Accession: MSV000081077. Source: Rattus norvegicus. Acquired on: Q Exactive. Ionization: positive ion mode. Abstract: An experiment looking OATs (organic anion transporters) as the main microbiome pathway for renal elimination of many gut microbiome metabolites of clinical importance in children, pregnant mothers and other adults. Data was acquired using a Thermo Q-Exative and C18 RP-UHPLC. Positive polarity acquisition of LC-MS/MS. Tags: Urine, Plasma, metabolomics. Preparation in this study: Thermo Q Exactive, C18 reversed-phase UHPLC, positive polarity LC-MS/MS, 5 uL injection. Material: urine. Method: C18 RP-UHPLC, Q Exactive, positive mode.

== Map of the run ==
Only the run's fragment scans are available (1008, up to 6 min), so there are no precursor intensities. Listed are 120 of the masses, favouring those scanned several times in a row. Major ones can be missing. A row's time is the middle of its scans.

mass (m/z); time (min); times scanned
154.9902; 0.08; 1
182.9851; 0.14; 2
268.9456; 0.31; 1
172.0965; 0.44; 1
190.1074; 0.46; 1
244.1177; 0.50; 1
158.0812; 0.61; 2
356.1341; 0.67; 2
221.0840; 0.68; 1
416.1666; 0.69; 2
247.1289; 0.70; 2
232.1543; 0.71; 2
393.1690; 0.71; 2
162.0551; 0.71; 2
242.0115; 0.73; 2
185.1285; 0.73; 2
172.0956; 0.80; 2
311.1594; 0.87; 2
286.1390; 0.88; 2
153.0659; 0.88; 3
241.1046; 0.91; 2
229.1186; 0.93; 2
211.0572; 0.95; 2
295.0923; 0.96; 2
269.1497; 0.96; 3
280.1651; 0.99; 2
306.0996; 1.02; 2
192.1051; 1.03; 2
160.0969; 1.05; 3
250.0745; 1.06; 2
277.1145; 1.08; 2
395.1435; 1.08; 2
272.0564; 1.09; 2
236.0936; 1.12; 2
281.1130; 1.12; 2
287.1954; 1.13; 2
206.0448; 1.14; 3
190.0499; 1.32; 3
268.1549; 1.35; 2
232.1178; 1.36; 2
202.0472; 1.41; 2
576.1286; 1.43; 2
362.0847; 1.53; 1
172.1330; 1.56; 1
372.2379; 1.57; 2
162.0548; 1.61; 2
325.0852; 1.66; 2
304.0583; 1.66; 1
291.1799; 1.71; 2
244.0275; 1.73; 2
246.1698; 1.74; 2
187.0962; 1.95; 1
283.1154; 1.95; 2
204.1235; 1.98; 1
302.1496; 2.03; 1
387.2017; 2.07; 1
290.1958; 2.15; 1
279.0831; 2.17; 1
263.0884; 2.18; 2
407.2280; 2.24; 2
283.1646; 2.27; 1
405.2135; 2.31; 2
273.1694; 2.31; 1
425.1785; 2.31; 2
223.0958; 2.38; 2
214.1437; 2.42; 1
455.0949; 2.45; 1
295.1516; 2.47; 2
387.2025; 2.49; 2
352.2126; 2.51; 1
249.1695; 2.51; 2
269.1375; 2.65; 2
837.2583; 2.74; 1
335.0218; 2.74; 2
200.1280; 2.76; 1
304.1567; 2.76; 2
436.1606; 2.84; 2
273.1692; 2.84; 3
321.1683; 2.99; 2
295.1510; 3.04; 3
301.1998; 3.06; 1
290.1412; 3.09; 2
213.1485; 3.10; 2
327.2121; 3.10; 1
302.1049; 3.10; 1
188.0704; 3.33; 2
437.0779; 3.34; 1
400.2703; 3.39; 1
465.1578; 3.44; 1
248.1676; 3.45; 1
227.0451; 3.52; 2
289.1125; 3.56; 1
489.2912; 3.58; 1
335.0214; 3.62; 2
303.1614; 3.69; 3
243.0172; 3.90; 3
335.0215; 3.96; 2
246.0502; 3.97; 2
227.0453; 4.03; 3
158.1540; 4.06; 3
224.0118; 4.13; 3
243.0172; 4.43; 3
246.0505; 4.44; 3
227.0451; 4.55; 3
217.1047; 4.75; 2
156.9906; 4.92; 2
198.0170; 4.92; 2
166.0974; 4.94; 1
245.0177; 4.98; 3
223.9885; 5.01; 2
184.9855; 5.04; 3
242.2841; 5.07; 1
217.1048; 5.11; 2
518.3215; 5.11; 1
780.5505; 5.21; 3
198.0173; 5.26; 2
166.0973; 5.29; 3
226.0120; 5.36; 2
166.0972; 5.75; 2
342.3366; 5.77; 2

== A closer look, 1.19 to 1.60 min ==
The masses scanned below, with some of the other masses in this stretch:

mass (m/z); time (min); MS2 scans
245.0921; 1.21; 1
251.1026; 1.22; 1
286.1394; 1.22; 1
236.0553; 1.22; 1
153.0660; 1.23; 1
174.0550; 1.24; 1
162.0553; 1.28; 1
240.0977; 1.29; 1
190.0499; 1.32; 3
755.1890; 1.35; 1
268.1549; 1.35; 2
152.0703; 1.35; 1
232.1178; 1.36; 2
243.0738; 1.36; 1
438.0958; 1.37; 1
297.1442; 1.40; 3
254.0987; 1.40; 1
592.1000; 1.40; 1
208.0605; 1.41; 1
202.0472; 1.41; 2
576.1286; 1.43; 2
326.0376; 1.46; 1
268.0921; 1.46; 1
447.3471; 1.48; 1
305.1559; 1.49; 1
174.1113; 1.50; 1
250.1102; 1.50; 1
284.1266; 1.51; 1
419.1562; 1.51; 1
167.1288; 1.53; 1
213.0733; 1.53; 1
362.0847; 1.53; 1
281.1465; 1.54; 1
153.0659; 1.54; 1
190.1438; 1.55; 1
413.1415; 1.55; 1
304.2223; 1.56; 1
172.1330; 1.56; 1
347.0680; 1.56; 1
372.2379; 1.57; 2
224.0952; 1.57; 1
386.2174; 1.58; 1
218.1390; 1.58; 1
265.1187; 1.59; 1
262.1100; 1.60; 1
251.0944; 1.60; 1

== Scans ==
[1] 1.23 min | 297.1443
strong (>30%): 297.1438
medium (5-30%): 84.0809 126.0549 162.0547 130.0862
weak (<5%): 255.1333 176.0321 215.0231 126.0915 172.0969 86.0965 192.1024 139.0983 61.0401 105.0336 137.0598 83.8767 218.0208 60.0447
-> C14H21N2O5+; most likely C14H20N2O5 as [M+H]+. No structure assigned. (p = 0.91). Likely class: Carboxylic acids and derivatives.
Assigned peaks:
- 60.0447 C2H6NO+
- 84.0809 C5H10N+
- 86.0965 C5H12N+
- 105.0336 C7H5O+
- 126.0549 C6H8NO2+
- 126.0915 C7H12NO+
- 130.0862 C6H12NO2+
- 137.0598 C8H9O2+
- 162.0547 C9H8NO2+
- 172.0969 C8H14NO3+
- 192.1024 C11H14NO2+
- 255.1333 C12H19N2O4+ loss of C2H2O
- 297.1438 C14H21N2O5+ precursor
Chance of each structure:
- 0.07 CC(=O)NC(CCCCn1ccc(=O)c(O)c1C)C(=O)O as [M+H]+ (in silico)
- 0.06 CC(=O)NC(CCCC[n+]1cc(O)cc(CO)c1)C(=O)O as [M]+
- 0.05 CC(=O)NC(CCCCn1cc(O)c(=O)cc1C)C(=O)O as [M+H]+ (in silico)
- 0.82 not listed

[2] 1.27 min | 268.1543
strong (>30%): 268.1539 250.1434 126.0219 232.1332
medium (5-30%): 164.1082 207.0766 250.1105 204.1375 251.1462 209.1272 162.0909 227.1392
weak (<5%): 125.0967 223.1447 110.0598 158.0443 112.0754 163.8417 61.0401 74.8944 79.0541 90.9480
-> Tentative composition C14H22NO4+.

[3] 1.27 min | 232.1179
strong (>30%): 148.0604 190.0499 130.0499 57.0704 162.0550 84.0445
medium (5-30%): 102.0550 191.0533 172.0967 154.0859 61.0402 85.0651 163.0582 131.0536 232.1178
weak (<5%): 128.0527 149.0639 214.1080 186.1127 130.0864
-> C10H18NO5+; most likely C10H17NO5 as [M+H]+. No structure assigned. (p = 0.99). Likely class: Carboxylic acids and derivatives.
Assigned peaks:
- 57.0704 C4H9+
- 84.0445 C4H6NO+
- 85.0651 C5H9O+
- 102.0550 C4H8NO2+
- 130.0499 C5H8NO3+
- 148.0604 C5H10NO4+ loss of C5H8O
- 154.0859 C8H12NO2+ loss of C2H6O3
- 162.0550 C9H8NO2+
- 172.0967 C8H14NO3+ loss of C2H4O2
- 232.1178 C10H18NO5+ precursor

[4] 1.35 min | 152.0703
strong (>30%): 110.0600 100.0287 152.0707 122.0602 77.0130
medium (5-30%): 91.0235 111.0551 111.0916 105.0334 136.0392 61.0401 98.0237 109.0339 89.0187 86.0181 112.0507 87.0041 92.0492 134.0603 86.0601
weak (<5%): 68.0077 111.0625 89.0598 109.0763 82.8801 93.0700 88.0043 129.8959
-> C8H10NO2+; most likely C8H9NO2 as [M+H]+. No structure assigned. (p = 0.90).
Assigned peaks:
- 86.0601 C4H8NO+ loss of C4H2O
- 92.0492 C6H6N+ loss of C2H4O2
- 98.0237 C4H4NO2+ loss of C4H6
- 105.0334 C7H5O+ loss of CH5NO
- 110.0600 C6H8NO+ loss of C2H2O
- 122.0602 C7H8NO+ loss of CH2O
- 134.0603 C8H8NO+ loss of H2O
- 136.0392 C7H6NO2+ loss of CH4
- 152.0707 C8H10NO2+ precursor
Chance of each structure for C8H9NO2 [M+H]+:
- 0.18 Acetaminophen, CC(=O)Nc1ccc(O)cc1
- 0.07 3-Acetamidophenol, CC(=O)Nc1cccc(O)c1
- 0.04 4H-azepin-6-yl acetate, CC(=O)OC1=CCC=CN=C1
- 0.71 not listed

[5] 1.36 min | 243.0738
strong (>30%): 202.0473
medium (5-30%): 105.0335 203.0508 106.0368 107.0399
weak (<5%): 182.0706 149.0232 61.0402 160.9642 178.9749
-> Tentative formulas, best first: C11H12N2NaO3+, score 0.10.

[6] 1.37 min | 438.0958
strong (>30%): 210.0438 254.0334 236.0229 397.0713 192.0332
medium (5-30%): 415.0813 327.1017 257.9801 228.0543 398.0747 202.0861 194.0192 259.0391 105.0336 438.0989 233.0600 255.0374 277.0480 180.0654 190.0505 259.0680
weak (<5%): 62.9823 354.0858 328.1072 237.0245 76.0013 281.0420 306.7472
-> Tentative formulas, best first: C18H20N3O8S+, score 0.15.

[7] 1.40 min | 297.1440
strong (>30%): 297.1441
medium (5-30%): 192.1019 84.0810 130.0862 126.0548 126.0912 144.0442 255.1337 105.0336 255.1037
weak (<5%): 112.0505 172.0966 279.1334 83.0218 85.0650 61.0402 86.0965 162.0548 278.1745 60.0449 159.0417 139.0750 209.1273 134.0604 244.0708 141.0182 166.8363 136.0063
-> C14H21N2O5+; most likely C14H20N2O5 as [M+H]+. No structure assigned. (p = 0.83). Likely class: Carboxylic acids and derivatives.
Assigned peaks:
- 60.0449 C2H6NO+
- 84.0810 C5H10N+
- 85.0650 C5H9O+
- 86.0965 C5H12N+
- 105.0336 C7H5O+
- 126.0548 C6H8NO2+
- 126.0912 C7H12NO+
- 130.0862 C6H12NO2+
- 134.0604 C8H8NO+
- 139.0750 C8H11O2+
- 141.0182 C6H5O4+
- 144.0442 C9H6NO+
- 162.0548 C9H8NO2+
- 172.0966 C8H14NO3+
- 192.1019 C11H14NO2+
- 255.1337 C12H19N2O4+ loss of C2H2O
- 279.1334 C14H19N2O4+ loss of H2O
- 297.1441 C14H21N2O5+ precursor
Chance of each structure for C14H20N2O5 [M+H]+:
- 0.11 CC(=O)NC(CCCCn1cc(O)c(=O)cc1C)C(=O)O (in silico)
- 0.07 CC(=O)NC(CCCCn1ccc(=O)c(O)c1C)C(=O)O (in silico)
- 0.82 not listed

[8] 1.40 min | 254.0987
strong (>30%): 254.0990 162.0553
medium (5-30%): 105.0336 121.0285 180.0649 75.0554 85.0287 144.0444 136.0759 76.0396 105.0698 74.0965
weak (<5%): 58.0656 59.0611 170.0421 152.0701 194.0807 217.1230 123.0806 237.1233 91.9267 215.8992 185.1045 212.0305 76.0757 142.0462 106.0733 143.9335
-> Appears at about the same time as scan 3, and together they fit one molecule, C10H17NO5, as [M+H]+ there and [M+Na]+ here. The ion is then C10H17NNaO5+.
Assigned peaks:
- 58.0656 C3H8N+
- 74.0965 C4H12N+
- 76.0396 C2H6NO2+
- 76.0757 C3H10NO+
- 85.0287 C4H5O2+
- 105.0336 C7H5O+
- 105.0698 C8H9+
- 121.0285 C7H5O2+
- 123.0806 C8H11O+
- 136.0759 C8H10NO+
- 144.0444 C9H6NO+
- 152.0701 C8H10NO2+
- 162.0553 C9H8NO2+
- 170.0421 C5H9NNaO4+ loss of C5H8O
- 180.0649 C9H10NO3+
- 194.0807 C10H12NO3+
- 254.0990 C10H17NNaO5+ precursor

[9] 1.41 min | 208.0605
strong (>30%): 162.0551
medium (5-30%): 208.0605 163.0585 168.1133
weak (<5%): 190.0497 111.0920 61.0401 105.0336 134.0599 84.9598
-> C10H10NO4+; most likely C10H9NO4 as [M+H]+. No structure assigned. (p = 0.89).
Assigned peaks:
- 162.0551 C9H8NO2+ loss of CH2O2
- 190.0497 C10H8NO3+ loss of H2O
- 208.0605 C10H10NO4+ precursor

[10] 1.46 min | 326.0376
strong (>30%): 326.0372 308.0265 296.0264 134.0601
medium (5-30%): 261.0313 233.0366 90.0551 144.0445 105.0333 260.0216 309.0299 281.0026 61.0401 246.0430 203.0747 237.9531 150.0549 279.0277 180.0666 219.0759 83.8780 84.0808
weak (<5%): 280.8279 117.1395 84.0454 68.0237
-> Tentative composition C11H12N5O3S2+. (p = 0.64).
Assigned peaks:
- 90.0551 C3H8NO2+
- 105.0333 C7H5O+
- 134.0601 C8H8NO+
- 144.0445 C9H6NO+
- 150.0549 C8H8NO2+
- 233.0366 C9H7N5OS+•
- 261.0313 C10H7N5O2S+•
- 281.0026 C9H7N5O2S2+•
- 296.0264 C10H10N5O2S2+ loss of CH2O
- 308.0265 C11H10N5O2S2+ loss of H2O
- 326.0372 C11H12N5O3S2+ precursor
Chance of each structure for C11H11N5O3S2 [M+H]+:
- 0.42 Urothion, CSc1c(C(O)CO)sc2nc3nc(N)[nH]c(=O)c3nc12
- 0.58 not listed

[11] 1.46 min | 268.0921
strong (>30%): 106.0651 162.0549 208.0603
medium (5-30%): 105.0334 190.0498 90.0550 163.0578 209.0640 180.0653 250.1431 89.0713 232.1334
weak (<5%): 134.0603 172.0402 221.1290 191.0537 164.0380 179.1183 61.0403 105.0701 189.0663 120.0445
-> Tentative formulas, best first: C11H14N3O5+, score 0.15. Small ions: 106.0651 C7H8N+, 90.0550 C3H8NO2+, 89.0713 C3H9N2O+.

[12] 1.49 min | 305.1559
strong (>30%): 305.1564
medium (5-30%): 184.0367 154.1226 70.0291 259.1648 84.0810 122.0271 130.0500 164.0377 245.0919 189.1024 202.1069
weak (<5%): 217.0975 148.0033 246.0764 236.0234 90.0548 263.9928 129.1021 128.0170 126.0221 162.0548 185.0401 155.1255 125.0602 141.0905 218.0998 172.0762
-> Small ions: 125.0602 C7H9O2+, 90.0548 C3H8NO2+, 84.0810 C5H10N+, 70.0291 C3H4NO+.

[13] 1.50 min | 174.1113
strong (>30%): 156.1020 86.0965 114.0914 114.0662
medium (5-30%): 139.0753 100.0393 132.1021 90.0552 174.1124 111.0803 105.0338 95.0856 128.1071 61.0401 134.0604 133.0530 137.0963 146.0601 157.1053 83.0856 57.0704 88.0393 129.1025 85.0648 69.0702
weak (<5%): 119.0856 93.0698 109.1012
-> C8H16NO3+; most likely C8H15NO3 as [M+H]+. No structure assigned. (p = 0.84).
Assigned peaks:
- 57.0704 C4H9+
- 69.0702 C5H9+
- 83.0856 C6H11+ loss of C2H5NO3
- 85.0648 C5H9O+ loss of C3H7NO2
- 86.0965 C5H12N+ loss of C3H4O3
- 88.0393 C3H6NO2+ loss of C5H10O
- 90.0552 C3H8NO2+ loss of C5H8O
- 95.0856 C7H11+ loss of CH5NO3
- 100.0393 C4H6NO2+ loss of C4H10O
- 111.0803 C7H11O+ loss of CH5NO2
- 114.0914 C6H12NO+ loss of C2H4O2
- 128.1071 C7H14NO+ loss of CH2O2
- 132.1021 C6H14NO2+ loss of C2H2O
- 139.0753 C8H11O2+ loss of H2O + NH3
- 156.1020 C8H14NO2+ loss of H2O
- 174.1124 C8H16NO3+ precursor

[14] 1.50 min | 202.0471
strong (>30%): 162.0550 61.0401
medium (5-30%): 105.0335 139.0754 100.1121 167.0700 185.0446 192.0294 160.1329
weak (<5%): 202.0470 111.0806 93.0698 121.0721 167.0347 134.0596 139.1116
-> Likely Hippuric acid, O=C(O)CNC(=O)c1ccccc1 (C9H9NO3, [M+Na]+). (p = 0.79). Likely class: Benzene and substituted derivatives. Another ion of the same compound would help confirm this.
Assigned peaks:
- 105.0335 C7H5O+ benzoyl
- 162.0550 C9H8NO2+ loss of HNaO
- 202.0470 C9H9NNaO3+ precursor

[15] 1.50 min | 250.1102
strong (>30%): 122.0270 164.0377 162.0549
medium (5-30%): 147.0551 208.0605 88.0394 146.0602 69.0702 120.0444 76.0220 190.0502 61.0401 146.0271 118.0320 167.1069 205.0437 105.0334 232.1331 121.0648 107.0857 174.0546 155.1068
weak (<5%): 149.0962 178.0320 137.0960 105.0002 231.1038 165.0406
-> Small ions: 155.1068 C9H15O2+, 107.0857 C8H11+, 88.0394 C3H6NO2+, 69.0702 C5H9+.

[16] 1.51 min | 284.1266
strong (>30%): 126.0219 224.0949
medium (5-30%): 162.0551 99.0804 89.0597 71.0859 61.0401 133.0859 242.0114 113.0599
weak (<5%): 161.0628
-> Small ions: 133.0859 C6H13O3+, 113.0599 C6H9O2+, 99.0804 C6H11O+, 89.0597 C4H9O2+, 71.0859 C5H11+.

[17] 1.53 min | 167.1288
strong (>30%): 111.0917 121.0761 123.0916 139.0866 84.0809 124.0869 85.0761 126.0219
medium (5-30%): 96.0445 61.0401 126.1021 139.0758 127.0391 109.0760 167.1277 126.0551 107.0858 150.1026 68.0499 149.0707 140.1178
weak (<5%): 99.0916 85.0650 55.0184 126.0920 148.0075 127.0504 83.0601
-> C8H15N4+; most likely C8H14N4 as [M+H]+. No structure assigned. (p = 0.95).
Assigned peaks:
- 68.0499 C4H6N+ loss of C4H9N3
- 83.0601 C4H7N2+ loss of C4H8N2
- 84.0809 C5H10N+ loss of C3H5N3
- 85.0761 C4H9N2+ loss of C4H6N2
- 99.0916 C5H11N2+ loss of C3H4N2
- 109.0760 C6H9N2+ loss of C2H6N2
- 111.0917 C6H11N2+ loss of C2H4N2
- 121.0761 C7H9N2+ loss of CH6N2
- 123.0916 C7H11N2+ loss of CH4N2
- 124.0869 C6H10N3+ loss of C2H5N
- 126.1021 C6H12N3+ loss of C2H3N
- 140.1178 C7H14N3+ loss of HCN
- 150.1026 C8H12N3+ loss of NH3
- 167.1277 C8H15N4+ precursor

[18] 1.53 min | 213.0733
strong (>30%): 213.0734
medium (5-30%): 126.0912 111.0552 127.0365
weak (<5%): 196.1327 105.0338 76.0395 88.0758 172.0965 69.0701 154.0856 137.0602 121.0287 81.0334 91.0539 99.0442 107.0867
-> Small ions: 111.0552 C5H7N2O+, 99.0442 C5H7O2+, 76.0395 C2H6NO2+, 69.0701 C5H9+.

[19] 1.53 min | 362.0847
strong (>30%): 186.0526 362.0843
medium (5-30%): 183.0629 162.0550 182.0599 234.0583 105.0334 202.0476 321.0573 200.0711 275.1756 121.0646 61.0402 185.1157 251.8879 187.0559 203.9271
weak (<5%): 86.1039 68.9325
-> Tentative formulas, best first: C15H17NNaO8+, score 0.68. Top candidate: [M+Na]+ of C15H17NO8. If C15H17NNaO8+: assigned product ions: 321.0573 C13H14NaO8+, 202.0476 C9H9NNaO3+, 200.0711 C12H10NO2+, 186.0526 C9H9NNaO2+, 183.0629 C7H12NaO4+, 182.0599 C12H8NO+, 162.0550 C9H8NO2+, 121.0646 C8H9O+, 105.0334 C7H5O+. Precursor loses C6H8O6 to 186.0526.

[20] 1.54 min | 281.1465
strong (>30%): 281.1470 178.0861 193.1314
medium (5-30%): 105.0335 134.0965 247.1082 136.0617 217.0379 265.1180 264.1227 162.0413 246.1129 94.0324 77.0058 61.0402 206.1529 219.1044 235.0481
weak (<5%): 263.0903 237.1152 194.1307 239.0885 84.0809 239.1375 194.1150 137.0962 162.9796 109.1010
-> Tentative composition C12H22N2NaO4+.

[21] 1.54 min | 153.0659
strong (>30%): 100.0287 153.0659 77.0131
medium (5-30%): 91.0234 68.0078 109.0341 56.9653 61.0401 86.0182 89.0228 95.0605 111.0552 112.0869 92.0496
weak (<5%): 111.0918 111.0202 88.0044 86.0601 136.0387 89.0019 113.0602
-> C7H9N2O2+; most likely C7H8N2O2 as [M+H]+. No structure assigned. Some main peaks are unassigned, so the spectrum may be mixed.

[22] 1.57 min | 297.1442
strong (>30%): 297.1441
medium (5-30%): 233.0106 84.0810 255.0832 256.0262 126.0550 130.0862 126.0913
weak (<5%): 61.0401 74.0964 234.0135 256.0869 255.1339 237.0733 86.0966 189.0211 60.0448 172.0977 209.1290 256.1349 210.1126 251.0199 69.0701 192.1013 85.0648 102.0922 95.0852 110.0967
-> C14H21N2O5+; most likely C14H20N2O5 as [M+H]+. No structure assigned. This scan alone may not settle the call. (p = 0.90).
Assigned peaks:
- 60.0448 C2H6NO+
- 69.0701 C5H9+
- 74.0964 C4H12N+
- 84.0810 C5H10N+
- 85.0648 C5H9O+
- 86.0966 C5H12N+
- 95.0852 C7H11+
- 102.0922 C5H12NO+
- 110.0967 C7H12N+
- 126.0550 C6H8NO2+
- 126.0913 C7H12NO+
- 130.0862 C6H12NO2+
- 172.0977 C8H14NO3+
- 192.1013 C11H14NO2+
- 209.1290 C11H17N2O2+ loss of C3H4O3
- 210.1126 C11H16NO3+ loss of C3H5NO2
- 255.1339 C12H19N2O4+ loss of C2H2O
- 297.1441 C14H21N2O5+ precursor
Chance of each structure:
- 0.06 CC(=O)NC(CCCCn1ccc(=O)c(O)c1C)C(=O)O as [M+H]+ (in silico)
- 0.06 CC(=O)NC(CCCC[n+]1cc(O)cc(CO)c1)C(=O)O as [M]+
- 0.05 CC(=O)NC(CCCCn1cc(O)c(=O)cc1C)C(=O)O as [M+H]+ (in silico)
- 0.83 not listed

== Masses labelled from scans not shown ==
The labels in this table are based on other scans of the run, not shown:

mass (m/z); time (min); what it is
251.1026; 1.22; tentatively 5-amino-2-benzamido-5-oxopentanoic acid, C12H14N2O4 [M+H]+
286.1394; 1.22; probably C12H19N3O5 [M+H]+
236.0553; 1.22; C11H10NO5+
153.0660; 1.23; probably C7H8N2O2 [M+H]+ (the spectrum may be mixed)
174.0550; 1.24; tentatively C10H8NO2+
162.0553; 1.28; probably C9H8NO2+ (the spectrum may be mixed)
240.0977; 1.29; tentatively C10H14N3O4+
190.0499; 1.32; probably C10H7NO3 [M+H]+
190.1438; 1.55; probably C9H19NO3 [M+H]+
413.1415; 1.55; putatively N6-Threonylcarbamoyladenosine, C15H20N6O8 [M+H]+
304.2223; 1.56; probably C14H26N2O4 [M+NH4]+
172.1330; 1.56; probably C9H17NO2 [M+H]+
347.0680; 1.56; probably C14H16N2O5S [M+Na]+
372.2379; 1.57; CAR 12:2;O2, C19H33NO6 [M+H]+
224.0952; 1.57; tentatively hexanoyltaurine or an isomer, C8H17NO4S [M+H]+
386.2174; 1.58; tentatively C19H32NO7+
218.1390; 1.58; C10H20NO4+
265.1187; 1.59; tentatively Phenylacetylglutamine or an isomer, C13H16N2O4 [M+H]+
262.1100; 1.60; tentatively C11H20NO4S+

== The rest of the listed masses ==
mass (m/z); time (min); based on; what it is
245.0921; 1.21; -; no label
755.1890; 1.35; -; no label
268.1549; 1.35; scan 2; tentatively C14H22NO4+
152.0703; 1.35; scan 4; probably C8H9NO2 [M+H]+
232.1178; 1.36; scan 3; probably C10H17NO5 [M+H]+
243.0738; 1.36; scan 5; no label
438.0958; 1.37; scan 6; no label
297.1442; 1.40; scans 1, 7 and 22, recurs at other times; probably C14H20N2O5 [M+H]+ (perhaps background, or a peak's tail)
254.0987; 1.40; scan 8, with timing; probably [M+Na]+ of the molecule that gives 232.1178 (C10H17NO5)
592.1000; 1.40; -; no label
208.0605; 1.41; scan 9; probably C10H9NO4 [M+H]+
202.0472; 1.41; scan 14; likely Hippuric acid, C9H9NO3 [M+Na]+
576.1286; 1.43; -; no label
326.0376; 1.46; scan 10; tentatively C11H12N5O3S2+
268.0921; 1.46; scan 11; no label
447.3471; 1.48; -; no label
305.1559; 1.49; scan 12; no label
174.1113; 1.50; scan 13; probably C8H15NO3 [M+H]+
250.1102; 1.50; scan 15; no label
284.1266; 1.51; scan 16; no label
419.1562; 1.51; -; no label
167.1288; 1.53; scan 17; probably C8H14N4 [M+H]+
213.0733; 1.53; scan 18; no label
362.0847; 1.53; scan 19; no label
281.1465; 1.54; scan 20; tentatively C12H22N2NaO4+
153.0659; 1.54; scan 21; probably C7H8N2O2 [M+H]+ (the spectrum may be mixed)
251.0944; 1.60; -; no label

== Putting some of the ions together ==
- At 1.36 min, 2 masses probably come from one molecule, C10H17NO5: 232.1178 [M+H]+ and 254.0987 [M+Na]+.